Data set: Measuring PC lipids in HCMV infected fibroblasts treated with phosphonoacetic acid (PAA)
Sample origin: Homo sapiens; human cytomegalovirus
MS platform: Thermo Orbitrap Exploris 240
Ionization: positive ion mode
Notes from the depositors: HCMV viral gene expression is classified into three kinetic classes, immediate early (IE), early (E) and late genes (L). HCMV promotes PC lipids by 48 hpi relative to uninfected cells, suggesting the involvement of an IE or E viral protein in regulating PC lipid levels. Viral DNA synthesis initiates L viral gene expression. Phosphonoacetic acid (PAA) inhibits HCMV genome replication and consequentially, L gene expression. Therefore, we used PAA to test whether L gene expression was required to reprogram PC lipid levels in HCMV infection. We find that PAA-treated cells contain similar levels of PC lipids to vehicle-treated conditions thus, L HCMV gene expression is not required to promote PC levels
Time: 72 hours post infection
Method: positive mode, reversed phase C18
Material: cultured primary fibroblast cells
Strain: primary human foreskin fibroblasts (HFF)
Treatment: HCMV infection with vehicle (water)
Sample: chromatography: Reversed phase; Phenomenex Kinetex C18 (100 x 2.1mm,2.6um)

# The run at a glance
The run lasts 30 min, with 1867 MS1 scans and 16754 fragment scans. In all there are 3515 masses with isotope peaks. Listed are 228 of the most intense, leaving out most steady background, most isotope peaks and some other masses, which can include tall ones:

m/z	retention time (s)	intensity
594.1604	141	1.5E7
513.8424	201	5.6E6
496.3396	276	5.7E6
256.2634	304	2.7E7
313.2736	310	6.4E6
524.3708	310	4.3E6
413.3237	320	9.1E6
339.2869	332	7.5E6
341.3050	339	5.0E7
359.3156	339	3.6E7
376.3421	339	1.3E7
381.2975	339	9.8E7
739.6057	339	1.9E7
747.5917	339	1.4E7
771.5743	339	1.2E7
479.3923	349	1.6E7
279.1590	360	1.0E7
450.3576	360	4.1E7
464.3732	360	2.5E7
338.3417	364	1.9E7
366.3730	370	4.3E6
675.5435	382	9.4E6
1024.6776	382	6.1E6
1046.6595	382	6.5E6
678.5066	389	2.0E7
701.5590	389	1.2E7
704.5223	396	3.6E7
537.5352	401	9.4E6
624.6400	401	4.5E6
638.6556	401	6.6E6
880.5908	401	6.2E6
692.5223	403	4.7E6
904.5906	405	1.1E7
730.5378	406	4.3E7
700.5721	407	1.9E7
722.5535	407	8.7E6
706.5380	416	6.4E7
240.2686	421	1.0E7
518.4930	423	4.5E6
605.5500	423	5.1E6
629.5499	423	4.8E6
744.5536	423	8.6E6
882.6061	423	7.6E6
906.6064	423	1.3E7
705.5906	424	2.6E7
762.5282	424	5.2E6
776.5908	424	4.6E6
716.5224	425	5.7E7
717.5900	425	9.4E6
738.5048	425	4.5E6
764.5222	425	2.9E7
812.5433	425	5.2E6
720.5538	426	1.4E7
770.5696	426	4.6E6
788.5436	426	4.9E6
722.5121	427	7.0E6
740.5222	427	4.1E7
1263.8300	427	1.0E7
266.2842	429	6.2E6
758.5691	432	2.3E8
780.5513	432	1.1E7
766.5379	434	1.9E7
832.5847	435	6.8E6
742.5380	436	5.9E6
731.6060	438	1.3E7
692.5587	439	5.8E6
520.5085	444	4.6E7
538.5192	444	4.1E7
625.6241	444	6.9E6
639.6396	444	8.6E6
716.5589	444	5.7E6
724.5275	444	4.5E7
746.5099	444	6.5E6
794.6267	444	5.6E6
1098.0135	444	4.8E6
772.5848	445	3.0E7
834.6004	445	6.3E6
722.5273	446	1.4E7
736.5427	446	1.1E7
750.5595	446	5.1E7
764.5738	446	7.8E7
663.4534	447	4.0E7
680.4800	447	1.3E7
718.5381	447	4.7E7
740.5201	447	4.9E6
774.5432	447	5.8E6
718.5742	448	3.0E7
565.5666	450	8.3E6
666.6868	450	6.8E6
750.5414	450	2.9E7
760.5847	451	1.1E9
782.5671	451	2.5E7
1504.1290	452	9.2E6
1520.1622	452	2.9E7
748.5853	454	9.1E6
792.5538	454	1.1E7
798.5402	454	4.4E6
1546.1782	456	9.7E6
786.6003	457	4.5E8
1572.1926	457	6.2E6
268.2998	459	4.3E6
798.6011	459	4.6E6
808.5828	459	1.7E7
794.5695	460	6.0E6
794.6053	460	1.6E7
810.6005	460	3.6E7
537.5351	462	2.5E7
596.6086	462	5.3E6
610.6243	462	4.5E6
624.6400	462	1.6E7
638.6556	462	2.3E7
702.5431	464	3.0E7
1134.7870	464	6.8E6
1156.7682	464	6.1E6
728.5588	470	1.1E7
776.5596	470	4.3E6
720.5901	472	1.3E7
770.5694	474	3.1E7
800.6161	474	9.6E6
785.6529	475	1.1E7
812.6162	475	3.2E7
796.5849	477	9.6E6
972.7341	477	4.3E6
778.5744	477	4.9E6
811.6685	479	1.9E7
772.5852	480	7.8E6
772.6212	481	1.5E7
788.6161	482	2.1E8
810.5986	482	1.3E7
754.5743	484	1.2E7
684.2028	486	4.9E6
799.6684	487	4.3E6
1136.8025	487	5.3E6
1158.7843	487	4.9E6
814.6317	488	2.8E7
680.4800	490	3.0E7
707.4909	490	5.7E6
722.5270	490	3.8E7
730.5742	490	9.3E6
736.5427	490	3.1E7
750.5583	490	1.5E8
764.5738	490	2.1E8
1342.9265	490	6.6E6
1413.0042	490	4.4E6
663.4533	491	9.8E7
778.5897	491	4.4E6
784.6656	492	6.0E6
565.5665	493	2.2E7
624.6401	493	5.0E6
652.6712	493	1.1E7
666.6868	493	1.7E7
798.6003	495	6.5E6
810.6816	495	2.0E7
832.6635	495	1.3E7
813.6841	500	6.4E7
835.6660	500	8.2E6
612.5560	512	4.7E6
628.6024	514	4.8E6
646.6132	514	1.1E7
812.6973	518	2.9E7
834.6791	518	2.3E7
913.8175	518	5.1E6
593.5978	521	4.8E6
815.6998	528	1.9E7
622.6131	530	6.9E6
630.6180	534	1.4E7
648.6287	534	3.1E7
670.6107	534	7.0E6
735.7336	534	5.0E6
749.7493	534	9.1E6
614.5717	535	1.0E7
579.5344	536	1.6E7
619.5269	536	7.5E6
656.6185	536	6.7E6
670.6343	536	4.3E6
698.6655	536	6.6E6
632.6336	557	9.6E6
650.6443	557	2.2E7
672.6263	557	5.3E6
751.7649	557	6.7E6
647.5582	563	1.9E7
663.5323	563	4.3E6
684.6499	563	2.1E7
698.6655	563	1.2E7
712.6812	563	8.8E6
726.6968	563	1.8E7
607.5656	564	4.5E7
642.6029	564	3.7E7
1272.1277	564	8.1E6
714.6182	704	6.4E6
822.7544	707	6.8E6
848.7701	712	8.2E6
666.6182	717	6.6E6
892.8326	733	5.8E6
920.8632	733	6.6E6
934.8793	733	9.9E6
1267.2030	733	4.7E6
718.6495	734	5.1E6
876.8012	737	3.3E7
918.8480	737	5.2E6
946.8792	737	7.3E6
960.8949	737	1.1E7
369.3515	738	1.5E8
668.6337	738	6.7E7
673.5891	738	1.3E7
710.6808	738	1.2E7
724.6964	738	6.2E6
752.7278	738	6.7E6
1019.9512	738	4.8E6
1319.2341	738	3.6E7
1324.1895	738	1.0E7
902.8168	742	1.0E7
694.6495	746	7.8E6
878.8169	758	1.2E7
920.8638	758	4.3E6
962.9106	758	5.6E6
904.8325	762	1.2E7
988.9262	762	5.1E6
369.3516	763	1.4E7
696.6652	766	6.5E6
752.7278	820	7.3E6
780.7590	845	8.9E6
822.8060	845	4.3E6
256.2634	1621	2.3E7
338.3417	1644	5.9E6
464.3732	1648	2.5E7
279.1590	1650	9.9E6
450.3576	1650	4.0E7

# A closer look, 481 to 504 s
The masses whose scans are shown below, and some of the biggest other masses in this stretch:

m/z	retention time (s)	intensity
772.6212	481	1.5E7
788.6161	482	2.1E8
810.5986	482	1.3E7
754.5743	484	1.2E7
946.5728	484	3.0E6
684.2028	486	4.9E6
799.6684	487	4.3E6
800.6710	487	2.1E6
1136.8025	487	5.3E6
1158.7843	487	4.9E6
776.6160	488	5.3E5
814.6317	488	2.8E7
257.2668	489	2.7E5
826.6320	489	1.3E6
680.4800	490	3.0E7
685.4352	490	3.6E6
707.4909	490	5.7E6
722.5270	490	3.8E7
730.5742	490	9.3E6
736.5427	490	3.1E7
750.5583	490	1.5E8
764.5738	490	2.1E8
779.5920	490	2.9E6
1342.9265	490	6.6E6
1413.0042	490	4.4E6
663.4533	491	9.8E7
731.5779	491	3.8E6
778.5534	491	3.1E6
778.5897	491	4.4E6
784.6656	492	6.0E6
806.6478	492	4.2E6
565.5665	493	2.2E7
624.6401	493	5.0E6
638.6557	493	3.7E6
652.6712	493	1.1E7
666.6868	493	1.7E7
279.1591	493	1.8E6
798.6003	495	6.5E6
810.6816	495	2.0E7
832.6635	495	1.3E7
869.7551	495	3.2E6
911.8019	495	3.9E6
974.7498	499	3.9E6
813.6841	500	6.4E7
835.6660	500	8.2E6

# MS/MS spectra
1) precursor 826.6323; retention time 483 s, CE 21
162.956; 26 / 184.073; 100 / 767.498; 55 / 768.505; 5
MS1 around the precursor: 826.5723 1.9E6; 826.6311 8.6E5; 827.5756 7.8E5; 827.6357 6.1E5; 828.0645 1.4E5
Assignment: C47H89NO8P+; most likely C47H88NO8P as [M+H]+. No structure assigned. The spectrum may be mixed.

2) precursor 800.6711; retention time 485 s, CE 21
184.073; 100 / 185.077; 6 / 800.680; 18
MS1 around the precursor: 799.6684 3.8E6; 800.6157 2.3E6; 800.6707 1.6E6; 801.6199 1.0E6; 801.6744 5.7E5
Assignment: Lipid SM 41:2;O2 (C46H91N2O6P, [M+H]+); chains and positions are not fixed. The selected precursor is its M+1 isotope peak. The spectrum may be mixed.

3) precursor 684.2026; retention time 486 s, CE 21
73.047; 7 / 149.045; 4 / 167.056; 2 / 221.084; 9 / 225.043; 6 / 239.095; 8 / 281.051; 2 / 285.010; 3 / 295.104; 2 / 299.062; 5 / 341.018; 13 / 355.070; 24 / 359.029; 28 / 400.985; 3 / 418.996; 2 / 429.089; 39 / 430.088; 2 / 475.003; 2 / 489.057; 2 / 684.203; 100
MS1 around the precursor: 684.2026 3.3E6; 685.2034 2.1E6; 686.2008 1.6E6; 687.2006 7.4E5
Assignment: Likely siloxane background ion.

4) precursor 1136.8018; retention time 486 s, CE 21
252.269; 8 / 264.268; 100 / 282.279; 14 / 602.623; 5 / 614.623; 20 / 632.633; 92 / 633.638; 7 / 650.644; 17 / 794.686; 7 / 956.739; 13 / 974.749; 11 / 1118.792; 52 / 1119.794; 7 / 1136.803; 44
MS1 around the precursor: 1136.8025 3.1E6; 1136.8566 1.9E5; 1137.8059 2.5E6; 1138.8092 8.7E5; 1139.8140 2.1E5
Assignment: Neutral losses: H2O to 1118.792, C6H10O5 to 974.749, C6H12O6 to 956.739. C60H114NO18+; most likely C60H113NO18 as [M+H]+. No structure assigned.
Structure candidates for C60H113NO18 [M+H]+, most likely first: CCCCCCCCCCCCCC=CC(O)C(COC1OC(CO)C(OC2OC(CO)C(OC3OC(CO)C(O)C(O)C3O)C(O)C2O)C(O)C1O)NC(=O)CCCCCCCCCCCCCCCCCCCCCCC: 0.22; CCCCCCCCCCCCCC=CC(O)C(COC1OC(CO)C(O)C(OC2OC(CO)C(O)C(O)C2O)C1OC1OC(CO)C(O)C(O)C1O)NC(=O)CCCCCCCCCCCCCCCCCCCCCCC: 0.11; CCCCCCCCCCCCCC=CC(O)C(COC1OC(COC2OC(CO)C(OC3OC(CO)C(O)C(O)C3O)C(O)C2O)C(O)C(O)C1O)NC(=O)CCCCCCCCCCCCCCCCCCCCCCC: 0.09; iGb3Cer d18:1/24:0, CCCCCCCCCCCCCC=CC(O)C(COC1OC(CO)C(OC2OC(CO)C(O)C(OC3OC(CO)C(O)C(O)C3O)C2O)C(O)C1O)NC(=O)CCCCCCCCCCCCCCCCCCCCCCC: 0.08; not listed: 0.50

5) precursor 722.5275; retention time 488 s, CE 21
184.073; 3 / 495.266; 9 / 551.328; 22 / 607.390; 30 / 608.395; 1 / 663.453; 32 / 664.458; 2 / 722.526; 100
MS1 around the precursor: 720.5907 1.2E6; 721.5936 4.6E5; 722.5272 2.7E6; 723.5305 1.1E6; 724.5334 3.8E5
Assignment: Neutral losses: C3H9N to 663.453. Candidate ion formulas, none certain: C45H73NO4P+ 0.32. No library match.

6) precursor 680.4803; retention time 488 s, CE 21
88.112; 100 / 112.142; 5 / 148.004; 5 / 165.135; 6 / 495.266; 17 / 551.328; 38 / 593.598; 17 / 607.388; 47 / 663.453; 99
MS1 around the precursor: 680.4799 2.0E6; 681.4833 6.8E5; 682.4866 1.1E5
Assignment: Neutral losses: NH3 to 663.453. Best ion formula, uncertain: C42H67NO4P+.

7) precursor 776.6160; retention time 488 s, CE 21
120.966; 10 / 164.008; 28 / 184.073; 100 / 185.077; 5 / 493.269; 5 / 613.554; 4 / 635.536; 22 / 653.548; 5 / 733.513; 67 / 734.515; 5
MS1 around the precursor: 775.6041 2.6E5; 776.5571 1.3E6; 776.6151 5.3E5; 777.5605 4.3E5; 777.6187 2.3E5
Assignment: Lipid PC 35:0 (C43H86NO8P, [M+H]+); chains and positions are not fixed. This scan alone may not settle the call. The spectrum may be mixed.

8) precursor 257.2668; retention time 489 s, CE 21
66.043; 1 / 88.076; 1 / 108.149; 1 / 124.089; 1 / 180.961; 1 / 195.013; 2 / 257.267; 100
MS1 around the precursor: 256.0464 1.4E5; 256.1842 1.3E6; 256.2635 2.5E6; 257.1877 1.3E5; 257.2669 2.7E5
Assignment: Best ion formula, uncertain: C16H34NO+. The selected precursor is its M+1 isotope peak.

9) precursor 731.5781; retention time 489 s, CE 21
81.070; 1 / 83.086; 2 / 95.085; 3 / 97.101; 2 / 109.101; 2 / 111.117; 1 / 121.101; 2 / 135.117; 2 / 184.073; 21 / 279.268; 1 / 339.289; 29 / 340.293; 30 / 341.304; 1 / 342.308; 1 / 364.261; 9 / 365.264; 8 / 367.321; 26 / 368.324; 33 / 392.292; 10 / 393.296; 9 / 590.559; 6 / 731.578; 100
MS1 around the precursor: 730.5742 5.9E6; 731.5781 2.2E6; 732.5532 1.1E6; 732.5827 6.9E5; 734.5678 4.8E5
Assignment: Neutral losses: C2H8NO4P to 590.559. Composition C41H81NO7P+; not identified further. Likely class: Glycerophospholipids. The selected precursor is its M+1 isotope peak.

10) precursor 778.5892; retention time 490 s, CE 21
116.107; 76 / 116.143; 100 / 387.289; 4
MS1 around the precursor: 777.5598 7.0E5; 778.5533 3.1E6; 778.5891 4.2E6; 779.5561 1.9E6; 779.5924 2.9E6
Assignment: No formula scored well. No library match.

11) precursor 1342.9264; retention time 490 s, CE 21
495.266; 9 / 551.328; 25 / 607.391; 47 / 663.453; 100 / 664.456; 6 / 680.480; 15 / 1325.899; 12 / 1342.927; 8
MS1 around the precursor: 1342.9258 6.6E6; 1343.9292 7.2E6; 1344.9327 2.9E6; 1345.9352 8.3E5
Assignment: Elutes with scan 6, and the two masses fit one molecule, C42H63O4P, as [M+NH4]+ there and [2M+NH4]+ here. The ion is then C84H130NO8P2+.

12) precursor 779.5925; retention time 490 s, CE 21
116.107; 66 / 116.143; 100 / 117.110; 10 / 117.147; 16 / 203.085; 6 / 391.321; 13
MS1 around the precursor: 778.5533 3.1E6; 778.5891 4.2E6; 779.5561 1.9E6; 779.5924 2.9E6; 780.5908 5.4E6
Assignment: No formula scored well. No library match.

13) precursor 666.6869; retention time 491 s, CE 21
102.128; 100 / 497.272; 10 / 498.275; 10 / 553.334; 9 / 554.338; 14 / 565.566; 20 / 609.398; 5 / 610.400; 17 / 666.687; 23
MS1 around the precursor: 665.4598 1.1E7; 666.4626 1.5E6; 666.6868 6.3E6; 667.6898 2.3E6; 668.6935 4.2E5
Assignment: Candidate ion formulas, none certain: C42H88N3O2+ 0.15. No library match.

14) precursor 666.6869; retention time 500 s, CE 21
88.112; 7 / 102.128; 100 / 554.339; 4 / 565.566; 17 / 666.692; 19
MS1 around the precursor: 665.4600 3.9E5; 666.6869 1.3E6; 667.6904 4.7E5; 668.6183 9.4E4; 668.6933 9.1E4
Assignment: Candidate ion formulas, none certain: C42H88N3O2+ 0.36. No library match.

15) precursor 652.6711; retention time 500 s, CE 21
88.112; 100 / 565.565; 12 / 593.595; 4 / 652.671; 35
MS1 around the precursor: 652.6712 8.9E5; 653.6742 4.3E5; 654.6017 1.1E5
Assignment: Candidate ion formulas, none certain: C41H86N3O2+ 0.61. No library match.

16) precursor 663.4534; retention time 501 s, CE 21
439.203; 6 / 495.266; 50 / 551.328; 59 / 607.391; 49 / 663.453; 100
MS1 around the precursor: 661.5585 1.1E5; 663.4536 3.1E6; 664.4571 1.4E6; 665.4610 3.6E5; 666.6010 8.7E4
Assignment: This mass peaks at the same time as that of scan 6, and the two masses fit one molecule, C42H63O4P, as [M+NH4]+ there and [M+H]+ here. Neutral losses: C4H8 to 607.391. [M+H]+ of C42H63O4P, probably Tris(2,4-di-tert-butylphenyl)phosphate, CC(C)(C)c1ccc(OP(=O)(Oc2ccc(C(C)(C)C)cc2C(C)(C)C)Oc2ccc(C(C)(C)C)cc2C(C)(C)C)c(C(C)(C)C)c1.
Structure candidates for C42H63O4P [M+H]+, most likely first: Tris(2,4-di-tert-butylphenyl)phosphate, CC(C)(C)c1ccc(OP(=O)(Oc2ccc(C(C)(C)C)cc2C(C)(C)C)Oc2ccc(C(C)(C)C)cc2C(C)(C)C)c(C(C)(C)C)c1: 0.81; not listed: 0.19

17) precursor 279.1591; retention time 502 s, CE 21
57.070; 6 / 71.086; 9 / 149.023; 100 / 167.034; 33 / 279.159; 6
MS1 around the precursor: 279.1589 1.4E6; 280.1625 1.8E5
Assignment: [M+H]+ of C16H22O4; best candidate, uncertain: MEHP, CCCCC(CC)COC(=O)c1ccccc1C(=O)O. Likely class: Benzene and substituted derivatives.
Structure candidates for C16H22O4 [M+H]+, most likely first: MEHP, CCCCC(CC)COC(=O)c1ccccc1C(=O)O: 0.67; Octyl hydrogen phthalate, CCCCCCCCOC(=O)c1ccccc1C(=O)O: 0.04; not listed: 0.29

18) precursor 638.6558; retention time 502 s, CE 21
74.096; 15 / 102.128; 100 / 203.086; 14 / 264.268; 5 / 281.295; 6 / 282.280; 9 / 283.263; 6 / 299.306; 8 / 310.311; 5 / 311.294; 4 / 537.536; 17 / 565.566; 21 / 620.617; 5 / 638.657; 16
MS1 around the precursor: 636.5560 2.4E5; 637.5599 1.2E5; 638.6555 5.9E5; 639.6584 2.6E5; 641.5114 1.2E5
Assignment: Candidate ion formulas, none certain: C40H84N3O2+ 0.63. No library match.

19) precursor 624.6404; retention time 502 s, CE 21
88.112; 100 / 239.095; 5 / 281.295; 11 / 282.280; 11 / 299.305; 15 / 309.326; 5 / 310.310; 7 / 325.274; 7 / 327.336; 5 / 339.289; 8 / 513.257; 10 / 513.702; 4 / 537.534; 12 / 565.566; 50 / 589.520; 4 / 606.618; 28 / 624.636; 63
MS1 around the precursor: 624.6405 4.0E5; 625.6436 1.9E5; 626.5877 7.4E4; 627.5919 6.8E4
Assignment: Neutral losses: C3H9N to 565.566. Candidate ion formulas, none certain: C39H82N3O2+ 0.38. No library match.

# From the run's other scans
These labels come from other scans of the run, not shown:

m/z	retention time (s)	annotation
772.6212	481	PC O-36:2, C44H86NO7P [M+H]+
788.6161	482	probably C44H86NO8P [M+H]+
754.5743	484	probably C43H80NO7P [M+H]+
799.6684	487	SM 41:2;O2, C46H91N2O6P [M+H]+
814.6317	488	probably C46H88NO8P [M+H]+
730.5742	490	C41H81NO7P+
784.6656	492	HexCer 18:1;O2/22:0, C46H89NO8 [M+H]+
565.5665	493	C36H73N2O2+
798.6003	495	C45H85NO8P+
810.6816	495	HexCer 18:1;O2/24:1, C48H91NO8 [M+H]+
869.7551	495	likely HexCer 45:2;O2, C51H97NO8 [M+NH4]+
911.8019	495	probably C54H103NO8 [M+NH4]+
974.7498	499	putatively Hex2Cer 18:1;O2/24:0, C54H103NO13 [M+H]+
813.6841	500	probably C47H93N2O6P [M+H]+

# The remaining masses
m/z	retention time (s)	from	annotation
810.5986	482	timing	probably [M+Na]+ of the molecule that gives 788.6161 (C44H86NO8P)
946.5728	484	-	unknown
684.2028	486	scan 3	probably a siloxane background ion
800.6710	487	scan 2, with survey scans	probably an isotope peak of 799.6684
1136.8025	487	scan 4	probably C60H113NO18 [M+H]+
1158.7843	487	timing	probably [M+Na]+ of the molecule that gives 1136.8025 (C60H113NO18)
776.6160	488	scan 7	likely PC 35:0, C43H86NO8P [M+H]+ (the spectrum may be mixed)
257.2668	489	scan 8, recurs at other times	perhaps an isotope peak of C16H34NO+ (perhaps background, or a peak's tail)
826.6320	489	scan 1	probably C47H88NO8P [M+H]+ (the spectrum may be mixed)
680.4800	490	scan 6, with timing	probably [M+NH4]+ of the molecule that gives 663.4533 (likely Tris(2,4-di-tert-butylphenyl)phosphate), usually a lab contaminant
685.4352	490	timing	probably [M+Na]+ of the molecule that gives 663.4533 (likely Tris(2,4-di-tert-butylphenyl)phosphate), usually a lab contaminant
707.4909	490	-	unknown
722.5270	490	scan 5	unknown
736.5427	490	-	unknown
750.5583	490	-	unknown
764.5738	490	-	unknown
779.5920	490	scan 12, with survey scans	probably an isotope peak of 778.5897
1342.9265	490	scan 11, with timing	probably [2M+NH4]+ of the molecule that gives 663.4533 (likely Tris(2,4-di-tert-butylphenyl)phosphate), usually a lab contaminant
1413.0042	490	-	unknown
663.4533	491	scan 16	likely Tris(2,4-di-tert-butylphenyl)phosphate, C42H63O4P [M+H]+, usually a lab contaminant
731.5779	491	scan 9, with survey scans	probably an isotope peak of 730.5742
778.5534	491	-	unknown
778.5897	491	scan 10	unknown
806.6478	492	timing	probably [M+Na]+ of the molecule that gives 784.6656 (HexCer 18:1;O2/22:0)
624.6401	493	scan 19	unknown
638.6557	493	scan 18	unknown
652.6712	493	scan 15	unknown
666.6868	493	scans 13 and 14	unknown
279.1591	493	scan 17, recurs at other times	tentatively MEHP, C16H22O4 [M+H]+, usually a lab contaminant (perhaps background, or a peak's tail)
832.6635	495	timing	probably [M+Na]+ of the molecule that gives 810.6816 (HexCer 18:1;O2/24:1)
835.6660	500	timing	probably [M+Na]+ of the molecule that gives 813.6841 (C47H93N2O6P)

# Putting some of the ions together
- At 482 s, 2 masses probably come from one molecule, C44H86NO8P: 788.6161 [M+H]+ and 810.5986 [M+Na]+.
- At 487 s, 2 masses probably come from one molecule, C60H113NO18: 1136.8025 [M+H]+ and 1158.7843 [M+Na]+.
- At 491 s, 4 masses probably come from one molecule, likely Tris(2,4-di-tert-butylphenyl)phosphate (C42H63O4P), usually a lab contaminant: 663.4533 [M+H]+, 685.4352 [M+Na]+, 680.4800 [M+NH4]+ and 1342.9265 [2M+NH4]+.
- At 492 s, 2 masses probably come from one molecule, HexCer 18:1;O2/22:0 (C46H89NO8): 784.6656 [M+H]+ and 806.6478 [M+Na]+.
- At 495 s, 2 masses probably come from one molecule, HexCer 18:1;O2/24:1 (C48H91NO8): 810.6816 [M+H]+ and 832.6635 [M+Na]+.
- At 500 s, 2 masses probably come from one molecule, C47H93N2O6P: 813.6841 [M+H]+ and 835.6660 [M+Na]+.